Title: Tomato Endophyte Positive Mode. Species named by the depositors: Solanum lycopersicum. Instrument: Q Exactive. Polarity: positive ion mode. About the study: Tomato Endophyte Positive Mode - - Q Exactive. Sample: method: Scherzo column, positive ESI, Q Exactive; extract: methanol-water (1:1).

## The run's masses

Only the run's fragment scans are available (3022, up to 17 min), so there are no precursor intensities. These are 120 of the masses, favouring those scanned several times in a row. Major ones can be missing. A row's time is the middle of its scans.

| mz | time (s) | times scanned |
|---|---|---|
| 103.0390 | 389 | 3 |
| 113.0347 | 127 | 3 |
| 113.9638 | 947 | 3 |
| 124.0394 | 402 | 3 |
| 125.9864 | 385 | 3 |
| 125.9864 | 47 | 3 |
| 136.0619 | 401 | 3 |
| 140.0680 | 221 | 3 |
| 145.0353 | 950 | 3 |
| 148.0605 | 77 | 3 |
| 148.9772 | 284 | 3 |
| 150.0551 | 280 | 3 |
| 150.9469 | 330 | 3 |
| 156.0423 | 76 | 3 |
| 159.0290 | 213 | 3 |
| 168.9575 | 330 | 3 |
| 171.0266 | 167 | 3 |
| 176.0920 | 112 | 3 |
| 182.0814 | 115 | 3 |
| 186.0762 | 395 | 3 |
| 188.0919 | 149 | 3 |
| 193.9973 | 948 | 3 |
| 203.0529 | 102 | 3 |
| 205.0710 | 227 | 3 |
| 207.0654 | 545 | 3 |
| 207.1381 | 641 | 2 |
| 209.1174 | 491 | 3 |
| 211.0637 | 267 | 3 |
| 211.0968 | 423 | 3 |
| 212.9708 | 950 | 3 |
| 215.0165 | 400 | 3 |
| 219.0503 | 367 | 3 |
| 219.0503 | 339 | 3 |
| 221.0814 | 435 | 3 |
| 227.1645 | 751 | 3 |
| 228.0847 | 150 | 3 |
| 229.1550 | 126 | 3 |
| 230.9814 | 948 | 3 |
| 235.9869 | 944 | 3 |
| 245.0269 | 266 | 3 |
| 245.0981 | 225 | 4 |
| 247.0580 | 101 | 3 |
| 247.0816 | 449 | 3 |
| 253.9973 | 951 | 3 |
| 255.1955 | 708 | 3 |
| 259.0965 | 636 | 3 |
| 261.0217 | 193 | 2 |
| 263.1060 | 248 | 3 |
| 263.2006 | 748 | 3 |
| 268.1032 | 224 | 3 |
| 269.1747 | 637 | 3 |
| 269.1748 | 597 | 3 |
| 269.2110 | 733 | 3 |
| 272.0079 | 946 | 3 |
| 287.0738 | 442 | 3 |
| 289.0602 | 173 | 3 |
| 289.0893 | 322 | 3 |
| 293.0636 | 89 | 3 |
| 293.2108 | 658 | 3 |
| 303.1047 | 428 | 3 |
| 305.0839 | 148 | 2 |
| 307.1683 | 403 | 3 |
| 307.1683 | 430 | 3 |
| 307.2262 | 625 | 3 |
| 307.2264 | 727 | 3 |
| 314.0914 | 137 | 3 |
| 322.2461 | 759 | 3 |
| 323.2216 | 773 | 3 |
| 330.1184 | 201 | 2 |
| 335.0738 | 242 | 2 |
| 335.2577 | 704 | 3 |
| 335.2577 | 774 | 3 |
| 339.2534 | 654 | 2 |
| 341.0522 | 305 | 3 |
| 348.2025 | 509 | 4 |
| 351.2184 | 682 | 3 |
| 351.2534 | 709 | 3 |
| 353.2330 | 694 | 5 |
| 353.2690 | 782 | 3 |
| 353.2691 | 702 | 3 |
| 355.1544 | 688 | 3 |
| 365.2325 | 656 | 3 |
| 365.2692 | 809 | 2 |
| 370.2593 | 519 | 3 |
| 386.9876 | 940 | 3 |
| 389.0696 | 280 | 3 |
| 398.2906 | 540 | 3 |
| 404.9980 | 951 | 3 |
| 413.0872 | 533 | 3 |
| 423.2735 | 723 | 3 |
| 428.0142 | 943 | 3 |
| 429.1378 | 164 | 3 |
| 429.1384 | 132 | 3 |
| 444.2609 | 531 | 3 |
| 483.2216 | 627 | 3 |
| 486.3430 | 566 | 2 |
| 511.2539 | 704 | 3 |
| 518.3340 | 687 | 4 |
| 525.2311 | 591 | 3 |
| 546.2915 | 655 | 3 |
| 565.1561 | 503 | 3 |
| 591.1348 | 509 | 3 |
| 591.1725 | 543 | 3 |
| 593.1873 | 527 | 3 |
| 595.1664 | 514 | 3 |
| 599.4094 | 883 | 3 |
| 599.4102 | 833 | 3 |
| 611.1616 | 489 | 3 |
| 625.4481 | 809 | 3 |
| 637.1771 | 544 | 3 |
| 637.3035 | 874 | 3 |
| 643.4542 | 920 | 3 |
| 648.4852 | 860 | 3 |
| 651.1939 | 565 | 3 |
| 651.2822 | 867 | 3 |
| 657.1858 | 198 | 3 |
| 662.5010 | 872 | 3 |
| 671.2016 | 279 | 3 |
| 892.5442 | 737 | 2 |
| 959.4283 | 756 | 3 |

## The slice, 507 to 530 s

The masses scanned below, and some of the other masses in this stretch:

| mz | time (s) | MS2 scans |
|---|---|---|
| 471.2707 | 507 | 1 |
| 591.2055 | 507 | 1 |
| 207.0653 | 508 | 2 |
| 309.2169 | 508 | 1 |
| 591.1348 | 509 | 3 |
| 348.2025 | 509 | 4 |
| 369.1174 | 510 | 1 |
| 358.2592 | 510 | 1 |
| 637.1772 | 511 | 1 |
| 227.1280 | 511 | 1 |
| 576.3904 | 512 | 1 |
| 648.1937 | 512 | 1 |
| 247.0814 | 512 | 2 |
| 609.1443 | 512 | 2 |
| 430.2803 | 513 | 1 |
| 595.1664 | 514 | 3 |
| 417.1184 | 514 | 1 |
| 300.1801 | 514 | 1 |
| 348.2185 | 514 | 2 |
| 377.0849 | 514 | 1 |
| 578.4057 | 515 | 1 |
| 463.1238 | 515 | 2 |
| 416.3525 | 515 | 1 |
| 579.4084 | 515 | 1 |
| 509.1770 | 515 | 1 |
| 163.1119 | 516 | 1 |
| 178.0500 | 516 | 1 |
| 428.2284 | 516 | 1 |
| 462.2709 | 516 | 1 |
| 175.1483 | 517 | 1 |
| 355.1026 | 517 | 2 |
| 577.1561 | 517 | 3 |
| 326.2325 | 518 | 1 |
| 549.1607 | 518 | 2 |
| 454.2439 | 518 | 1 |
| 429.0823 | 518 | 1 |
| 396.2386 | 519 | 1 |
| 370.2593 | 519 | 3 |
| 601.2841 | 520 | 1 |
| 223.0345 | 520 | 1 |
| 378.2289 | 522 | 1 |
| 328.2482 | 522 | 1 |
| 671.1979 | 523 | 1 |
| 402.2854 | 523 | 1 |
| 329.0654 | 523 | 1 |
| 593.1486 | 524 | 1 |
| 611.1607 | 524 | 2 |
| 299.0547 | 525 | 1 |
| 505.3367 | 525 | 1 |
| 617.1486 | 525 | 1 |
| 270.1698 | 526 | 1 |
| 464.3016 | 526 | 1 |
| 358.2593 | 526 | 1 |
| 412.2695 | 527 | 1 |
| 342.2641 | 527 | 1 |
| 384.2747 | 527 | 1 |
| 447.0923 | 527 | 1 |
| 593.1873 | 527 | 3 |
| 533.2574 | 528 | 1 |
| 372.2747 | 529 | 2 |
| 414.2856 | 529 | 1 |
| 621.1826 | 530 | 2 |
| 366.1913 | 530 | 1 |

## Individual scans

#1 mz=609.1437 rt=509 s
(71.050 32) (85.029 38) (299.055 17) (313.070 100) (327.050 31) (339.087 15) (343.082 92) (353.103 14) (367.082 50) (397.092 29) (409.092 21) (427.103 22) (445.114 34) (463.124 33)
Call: Ion C27H29O16+, likely [M+H]+ of C27H28O16; structure open. Confidence 0.81. Likely class: Flavonoids.

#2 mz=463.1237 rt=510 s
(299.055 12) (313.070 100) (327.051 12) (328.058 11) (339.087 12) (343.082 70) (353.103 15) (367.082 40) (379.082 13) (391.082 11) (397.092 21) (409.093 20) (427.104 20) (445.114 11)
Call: Assigned product ions: 397.092 C21H17O8+, 367.082 C20H15O7+, 343.082 C18H15O7+, 313.070 C17H13O6+. Neutral formula C22H22O11 ([M+H]+); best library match Isoscoparin, SMILES O(C)c1cc(-c2cc(=O)c3c(O)c(C4OC(CO)C(O)C(O)C4O)c(O)cc3o2)ccc1O. Class: Phenylpropanoids and polyketides > Flavonoids.

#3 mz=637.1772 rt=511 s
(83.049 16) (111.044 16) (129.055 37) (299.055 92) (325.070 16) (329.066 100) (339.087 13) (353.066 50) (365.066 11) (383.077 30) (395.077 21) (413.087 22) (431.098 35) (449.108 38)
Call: Fragments: 449.108 C21H21O11+, 431.098 C21H19O10+, 383.077 C20H15O8+, 353.066 C19H13O7+, 329.066 C17H13O7+, 299.055 C16H11O6+. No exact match. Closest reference: a known compound, O=c1cc(-c2ccc(O)c(O)c2)oc2c(C3OC(CO)C(O)C(O)C3OC3OC(CO)C(O)C(O)C3O)c(O)cc(O)c12 ([M+H]+ 611.1607), shifted by +26.0157 (+C2H2). (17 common, 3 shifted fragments) Ion C29H33O16+, neutral C29H32O16. Treat the relationship as a lead only.

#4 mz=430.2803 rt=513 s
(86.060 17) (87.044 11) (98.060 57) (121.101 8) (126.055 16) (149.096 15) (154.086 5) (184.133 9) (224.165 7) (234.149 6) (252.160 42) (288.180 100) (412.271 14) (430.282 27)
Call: Fragment formulas: 288.180 C14H26NO5+, 98.060 C5H8NO+. Ion C22H40NO7+, likely [M+H]+ of C22H39NO7; structure open. Confidence 0.82.

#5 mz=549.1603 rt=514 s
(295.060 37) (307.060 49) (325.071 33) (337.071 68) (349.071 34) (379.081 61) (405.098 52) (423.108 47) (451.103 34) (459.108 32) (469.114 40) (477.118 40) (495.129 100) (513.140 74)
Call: Peaks explained: 513.140 C26H25O11+, 495.129 C26H23O10+, 423.108 C23H19O8+, 405.098 C23H17O7+, 337.071 C19H13O6+, 307.060 C18H11O5+. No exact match. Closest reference: Isoviolanthin, CC1OC(c2c(O)c(C3OC(CO)C(O)C(O)C3O)c3oc(-c4ccc(O)cc4)cc(=O)c3c2O)C(O)C(O)C1O ([M+H]+ 579.1708), shifted by -30.0106 (-CH2O). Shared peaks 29, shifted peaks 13. Ion C26H29O13+, neutral C26H28O13. Treat the relationship as a lead only.

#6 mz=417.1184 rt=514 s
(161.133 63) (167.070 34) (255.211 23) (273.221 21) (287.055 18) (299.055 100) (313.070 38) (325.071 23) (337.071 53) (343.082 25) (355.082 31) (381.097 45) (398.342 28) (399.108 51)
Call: Formula only (level 4): ion C21H21O9+; adduct uncertain.

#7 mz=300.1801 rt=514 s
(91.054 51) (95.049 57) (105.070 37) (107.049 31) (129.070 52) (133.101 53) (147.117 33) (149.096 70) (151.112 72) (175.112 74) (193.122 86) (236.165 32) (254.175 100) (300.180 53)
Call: Best ion formula, uncertain: C15H26NO5+. Confidence 0.71.

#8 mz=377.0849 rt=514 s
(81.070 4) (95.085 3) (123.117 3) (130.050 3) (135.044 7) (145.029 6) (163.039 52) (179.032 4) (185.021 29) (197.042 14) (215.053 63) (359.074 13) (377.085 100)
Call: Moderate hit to Chlorogenic Acid, O=C(C=Cc1ccc(O)c(O)c1)OC1CC(O)(C(=O)O)CC(O)C1O; C16H18O9 as [M+Na]+. The formula is firmer than the structure. (Organic oxygen compounds > Organooxygen compounds)

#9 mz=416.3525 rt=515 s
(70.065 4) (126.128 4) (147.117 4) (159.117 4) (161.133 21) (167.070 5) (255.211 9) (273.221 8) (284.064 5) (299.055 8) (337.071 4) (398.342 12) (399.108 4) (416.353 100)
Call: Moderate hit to Tomatidine, CC1CCC2(NC1)OC1CC3C4CCC5CC(O)CCC5(C)C4CCC3(C)C1C2C; C27H45NO2 as [M+H]+. The formula is firmer than the structure. Belongs to Lipids and lipid-like molecules / Steroids and steroid derivatives.

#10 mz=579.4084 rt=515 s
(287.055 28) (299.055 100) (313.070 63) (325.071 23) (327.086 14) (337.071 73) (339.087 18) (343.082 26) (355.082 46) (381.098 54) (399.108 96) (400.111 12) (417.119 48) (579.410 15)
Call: The ion is C33H56NO7+. The selected precursor is its M+1 isotope peak.

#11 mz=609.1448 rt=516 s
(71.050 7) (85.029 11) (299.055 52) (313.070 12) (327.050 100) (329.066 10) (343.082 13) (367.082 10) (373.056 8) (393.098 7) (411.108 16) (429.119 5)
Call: Assigned ions: 327.050 C17H11O7+, 299.055 C16H11O6+. Ion C27H29O16+, likely [M+H]+ of C27H28O16; structure open. Confidence 0.94. Likely class: Flavonoids.

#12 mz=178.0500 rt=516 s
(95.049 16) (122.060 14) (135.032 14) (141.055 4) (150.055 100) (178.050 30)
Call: Assigned product ions: 150.055 C8H8NO2+, 122.060 C7H8NO+, 95.049 C6H7O+. Ion C9H8NO3+, likely [M+H]+ of C9H7NO3; structure open. Confidence 0.81.
Candidates for C9H7NO3 [M+H]+, with the chance of each:
- 0.18 5-Methoxyisatin, COc1ccc2c(c1)C(=O)C(=O)N2
- 0.82 none of these

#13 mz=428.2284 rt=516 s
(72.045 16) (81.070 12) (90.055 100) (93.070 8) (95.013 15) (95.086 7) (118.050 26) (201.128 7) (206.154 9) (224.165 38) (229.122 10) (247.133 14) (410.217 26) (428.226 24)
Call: Best ion formula, uncertain: C21H34NO8+. Confidence 0.76.

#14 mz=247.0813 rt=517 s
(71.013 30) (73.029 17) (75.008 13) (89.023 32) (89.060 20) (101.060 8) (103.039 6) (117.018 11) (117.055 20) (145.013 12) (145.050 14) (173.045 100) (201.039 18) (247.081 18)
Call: Ion C10H15O7+, likely [M+H]+ of C10H14O7; structure open. Confidence 0.83.
Candidates for C10H14O7 [M+H]+, with the chance of each:
- 0.14 diethyl 5-oxo-1,4-dioxane-2,3-dicarboxylate, CCOC(=O)C1OCC(=O)OC1C(=O)OCC
- 0.86 none of these

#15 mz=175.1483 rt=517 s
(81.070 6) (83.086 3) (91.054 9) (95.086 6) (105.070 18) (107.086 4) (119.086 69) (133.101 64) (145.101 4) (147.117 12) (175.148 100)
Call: The ion is C13H19+. Confidence 1.00.
Candidates for C13H20O [M+H-H2O]+, with the chance of each:
- 0.12 2,5,5-trimethyl-1,3,6,7-tetrahydronaphthalen-2-ol, CC1(O)CC=C2C(=CCCC2(C)C)C1
- 0.03 CC1=CC2=CC(O)CC(C)(C)C2CC1 (in silico)
- 0.85 none of these

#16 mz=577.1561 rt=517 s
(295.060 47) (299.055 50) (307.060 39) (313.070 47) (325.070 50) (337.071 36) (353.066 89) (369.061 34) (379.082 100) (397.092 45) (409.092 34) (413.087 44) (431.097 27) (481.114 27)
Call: Assigned product ions: 379.082 C21H15O7+, 353.066 C19H13O7+. The ion is C27H29O14+. Confidence 1.00. Likely class: Flavonoids.

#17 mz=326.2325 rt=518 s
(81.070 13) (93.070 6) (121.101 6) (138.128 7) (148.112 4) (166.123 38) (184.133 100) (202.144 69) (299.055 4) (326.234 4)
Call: The ion is C18H32NO4+. Confidence 0.99.

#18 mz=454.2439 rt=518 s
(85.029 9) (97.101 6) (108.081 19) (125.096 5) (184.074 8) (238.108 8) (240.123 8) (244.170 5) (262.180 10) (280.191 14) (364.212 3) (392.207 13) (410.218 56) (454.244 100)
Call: Fragments: 410.218 C21H32NO7+, 392.207 C21H30NO6+, 280.191 C16H26NO3+, 108.081 C7H10N+. The ion is C23H36NO8+. Confidence 0.95.

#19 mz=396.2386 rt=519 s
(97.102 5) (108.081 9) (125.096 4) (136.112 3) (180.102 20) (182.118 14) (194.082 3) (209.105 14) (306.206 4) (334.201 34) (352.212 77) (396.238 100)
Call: Best ion formula, uncertain: C21H34NO6+. Confidence 0.63.

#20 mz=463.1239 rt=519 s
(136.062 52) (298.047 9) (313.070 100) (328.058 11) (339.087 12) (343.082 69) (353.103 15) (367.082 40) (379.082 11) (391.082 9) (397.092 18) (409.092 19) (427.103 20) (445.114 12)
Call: C22H22O11, seen as [M+H]+. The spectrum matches Isoscoparin, COc1cc(-c2cc(=O)c3c(O)c(C4OC(CO)C(O)C(O)C4O)c(O)cc3o2)ccc1O (MSI level 2). (Phenylpropanoids and polyketides / Flavonoids)

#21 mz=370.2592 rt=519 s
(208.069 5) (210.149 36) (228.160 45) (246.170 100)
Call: The ion is C20H36NO5+. Confidence 0.99.

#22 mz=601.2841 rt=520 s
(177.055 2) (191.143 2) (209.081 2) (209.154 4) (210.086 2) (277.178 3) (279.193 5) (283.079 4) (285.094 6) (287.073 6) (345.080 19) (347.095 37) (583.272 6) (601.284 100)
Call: Best ion formula, uncertain: C27H46NaO13+. Confidence 0.83.

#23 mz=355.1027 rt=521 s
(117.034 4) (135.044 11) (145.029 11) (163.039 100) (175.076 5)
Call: Appears at about the same time as scan 8, and the two masses fit one molecule, C16H18O9, as [M+Na]+ there and [M+H]+ here. Putatively Chlorogenic Acid (C16H18O9, [M+H]+): O=C(C=Cc1ccc(O)c(O)c1)OC1CC(O)(C(=O)O)CC(O)C1O Alternative with the same formula: Cryptochlorogenic acid (O=C(C=Cc1ccc(O)c(O)c1)OC1C(O)CC(O)(C(=O)O)CC1O). Belongs to Organic oxygen compounds / Organooxygen compounds.

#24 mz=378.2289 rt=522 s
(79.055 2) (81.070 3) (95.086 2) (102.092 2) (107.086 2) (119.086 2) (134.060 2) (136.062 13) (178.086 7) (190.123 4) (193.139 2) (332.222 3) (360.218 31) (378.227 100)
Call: Best ion formula, uncertain: C21H32NO5+. Confidence 0.76.

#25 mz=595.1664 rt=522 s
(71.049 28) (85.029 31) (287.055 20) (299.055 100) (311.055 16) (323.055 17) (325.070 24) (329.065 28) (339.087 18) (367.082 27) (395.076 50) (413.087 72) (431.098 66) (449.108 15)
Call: The ion is C27H31O15+. Confidence 1.00.

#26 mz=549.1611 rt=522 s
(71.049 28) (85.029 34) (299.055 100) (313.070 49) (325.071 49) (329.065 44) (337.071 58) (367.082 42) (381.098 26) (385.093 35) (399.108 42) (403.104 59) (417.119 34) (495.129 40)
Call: Ion C26H29O13+, likely [M+H]+ of C26H28O13; structure open. Confidence 0.99. Likely class: Flavonoids.

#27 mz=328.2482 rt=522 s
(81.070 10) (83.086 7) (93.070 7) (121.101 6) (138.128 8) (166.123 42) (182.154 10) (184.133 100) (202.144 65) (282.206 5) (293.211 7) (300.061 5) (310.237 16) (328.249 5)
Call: Peaks explained: 202.144 C10H20NO3+, 184.133 C10H18NO2+. Ion C18H34NO4+, likely [M+H]+ of C18H33NO4; structure open. Confidence 0.81.

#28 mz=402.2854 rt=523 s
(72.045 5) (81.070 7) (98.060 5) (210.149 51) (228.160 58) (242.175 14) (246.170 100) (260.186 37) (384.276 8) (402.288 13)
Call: Best ion formula, uncertain: C21H40NO6+. This ion alone may not settle the call. Confidence 0.81.

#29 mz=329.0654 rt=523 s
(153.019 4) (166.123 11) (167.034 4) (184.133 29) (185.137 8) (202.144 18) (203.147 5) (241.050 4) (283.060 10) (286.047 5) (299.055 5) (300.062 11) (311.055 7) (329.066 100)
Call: Ion C17H13O7+, likely [M+H]+ of C17H12O7; structure open.

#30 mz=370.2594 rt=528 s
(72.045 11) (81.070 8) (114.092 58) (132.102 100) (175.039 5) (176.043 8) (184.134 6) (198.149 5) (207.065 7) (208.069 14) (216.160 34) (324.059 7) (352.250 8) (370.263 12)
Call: The ion is C20H36NO5+. Confidence 0.98.

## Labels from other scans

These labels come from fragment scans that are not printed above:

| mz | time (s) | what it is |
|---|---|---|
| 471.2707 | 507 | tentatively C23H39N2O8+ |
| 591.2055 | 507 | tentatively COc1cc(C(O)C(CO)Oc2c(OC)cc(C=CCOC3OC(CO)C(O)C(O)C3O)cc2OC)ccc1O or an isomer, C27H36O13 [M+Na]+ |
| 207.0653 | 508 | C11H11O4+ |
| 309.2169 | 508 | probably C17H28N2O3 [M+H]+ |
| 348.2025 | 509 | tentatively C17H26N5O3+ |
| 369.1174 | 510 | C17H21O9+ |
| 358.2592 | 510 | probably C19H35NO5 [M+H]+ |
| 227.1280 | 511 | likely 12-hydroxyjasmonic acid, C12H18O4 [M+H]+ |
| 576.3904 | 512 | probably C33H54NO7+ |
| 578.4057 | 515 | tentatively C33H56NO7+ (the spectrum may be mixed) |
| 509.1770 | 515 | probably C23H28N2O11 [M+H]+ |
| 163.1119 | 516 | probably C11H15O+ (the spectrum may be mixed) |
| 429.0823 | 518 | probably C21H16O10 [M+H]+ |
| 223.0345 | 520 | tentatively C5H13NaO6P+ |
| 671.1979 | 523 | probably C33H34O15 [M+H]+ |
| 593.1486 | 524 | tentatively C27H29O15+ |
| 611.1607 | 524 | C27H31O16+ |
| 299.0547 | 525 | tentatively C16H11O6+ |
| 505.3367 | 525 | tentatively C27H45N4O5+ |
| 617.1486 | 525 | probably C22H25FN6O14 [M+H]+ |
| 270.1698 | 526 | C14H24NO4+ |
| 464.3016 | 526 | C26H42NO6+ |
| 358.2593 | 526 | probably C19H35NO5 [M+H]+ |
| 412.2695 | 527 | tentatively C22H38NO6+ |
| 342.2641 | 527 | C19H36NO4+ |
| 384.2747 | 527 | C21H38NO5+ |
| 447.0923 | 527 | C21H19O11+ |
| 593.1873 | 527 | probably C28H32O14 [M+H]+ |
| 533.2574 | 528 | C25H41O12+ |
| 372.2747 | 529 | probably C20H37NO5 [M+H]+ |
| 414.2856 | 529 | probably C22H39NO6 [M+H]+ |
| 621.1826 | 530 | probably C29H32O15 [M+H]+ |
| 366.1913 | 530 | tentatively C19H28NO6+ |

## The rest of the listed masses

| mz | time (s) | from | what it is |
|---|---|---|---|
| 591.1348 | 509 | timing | probably [M+H-H2O]+ of the molecule that gives 609.1443 (C27H28O16) |
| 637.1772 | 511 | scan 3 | probably C29H32O16 [M+H]+ |
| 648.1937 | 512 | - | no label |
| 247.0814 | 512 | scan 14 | probably C10H14O7 [M+H]+ |
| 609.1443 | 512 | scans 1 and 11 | probably C27H28O16 [M+H]+ |
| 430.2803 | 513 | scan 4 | probably C22H39NO7 [M+H]+ |
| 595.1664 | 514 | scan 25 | C27H31O15+ |
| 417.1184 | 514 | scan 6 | C21H21O9+ |
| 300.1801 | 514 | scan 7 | tentatively C15H26NO5+ |
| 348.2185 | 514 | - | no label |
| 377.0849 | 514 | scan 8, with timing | probably [M+Na]+ of the molecule that gives 355.1026 (putatively Chlorogenic Acid or an isomer) |
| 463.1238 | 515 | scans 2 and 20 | putatively Isoscoparin, C22H22O11 [M+H]+ |
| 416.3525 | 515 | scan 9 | tentatively Tomatidine or an isomer, C27H45NO2 [M+H]+ |
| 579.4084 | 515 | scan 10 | perhaps an isotope peak of C33H56NO7+ |
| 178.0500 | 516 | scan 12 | probably C9H7NO3 [M+H]+ |
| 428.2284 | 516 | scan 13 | tentatively C21H34NO8+ |
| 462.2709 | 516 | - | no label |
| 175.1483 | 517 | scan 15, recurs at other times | C13H19+ (perhaps background, or a peak's tail) |
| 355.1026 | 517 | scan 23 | putatively Chlorogenic Acid or an isomer, C16H18O9 [M+H]+ |
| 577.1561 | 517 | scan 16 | C27H29O14+ |
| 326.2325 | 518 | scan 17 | C18H32NO4+ |
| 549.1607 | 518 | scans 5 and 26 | probably C26H28O13 [M+H]+ |
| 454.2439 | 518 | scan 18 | C23H36NO8+ |
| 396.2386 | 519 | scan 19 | tentatively C21H34NO6+ |
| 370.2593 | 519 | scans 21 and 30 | C20H36NO5+ |
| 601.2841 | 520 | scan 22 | tentatively C27H46NaO13+ |
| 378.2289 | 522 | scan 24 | tentatively C21H32NO5+ |
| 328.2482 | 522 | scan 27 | probably C18H33NO4 [M+H]+ |
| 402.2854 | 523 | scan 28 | tentatively C21H40NO6+ |
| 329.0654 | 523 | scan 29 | probably C17H12O7 [M+H]+ |

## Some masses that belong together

- At 512 s, 2 masses probably come from one molecule, C27H28O16: 609.1443 [M+H]+ and 591.1348 [M+H-H2O]+.
- At 517 s, 2 masses probably come from one molecule, putatively Chlorogenic Acid or an isomer (C16H18O9): 355.1026 [M+H]+ and 377.0849 [M+Na]+.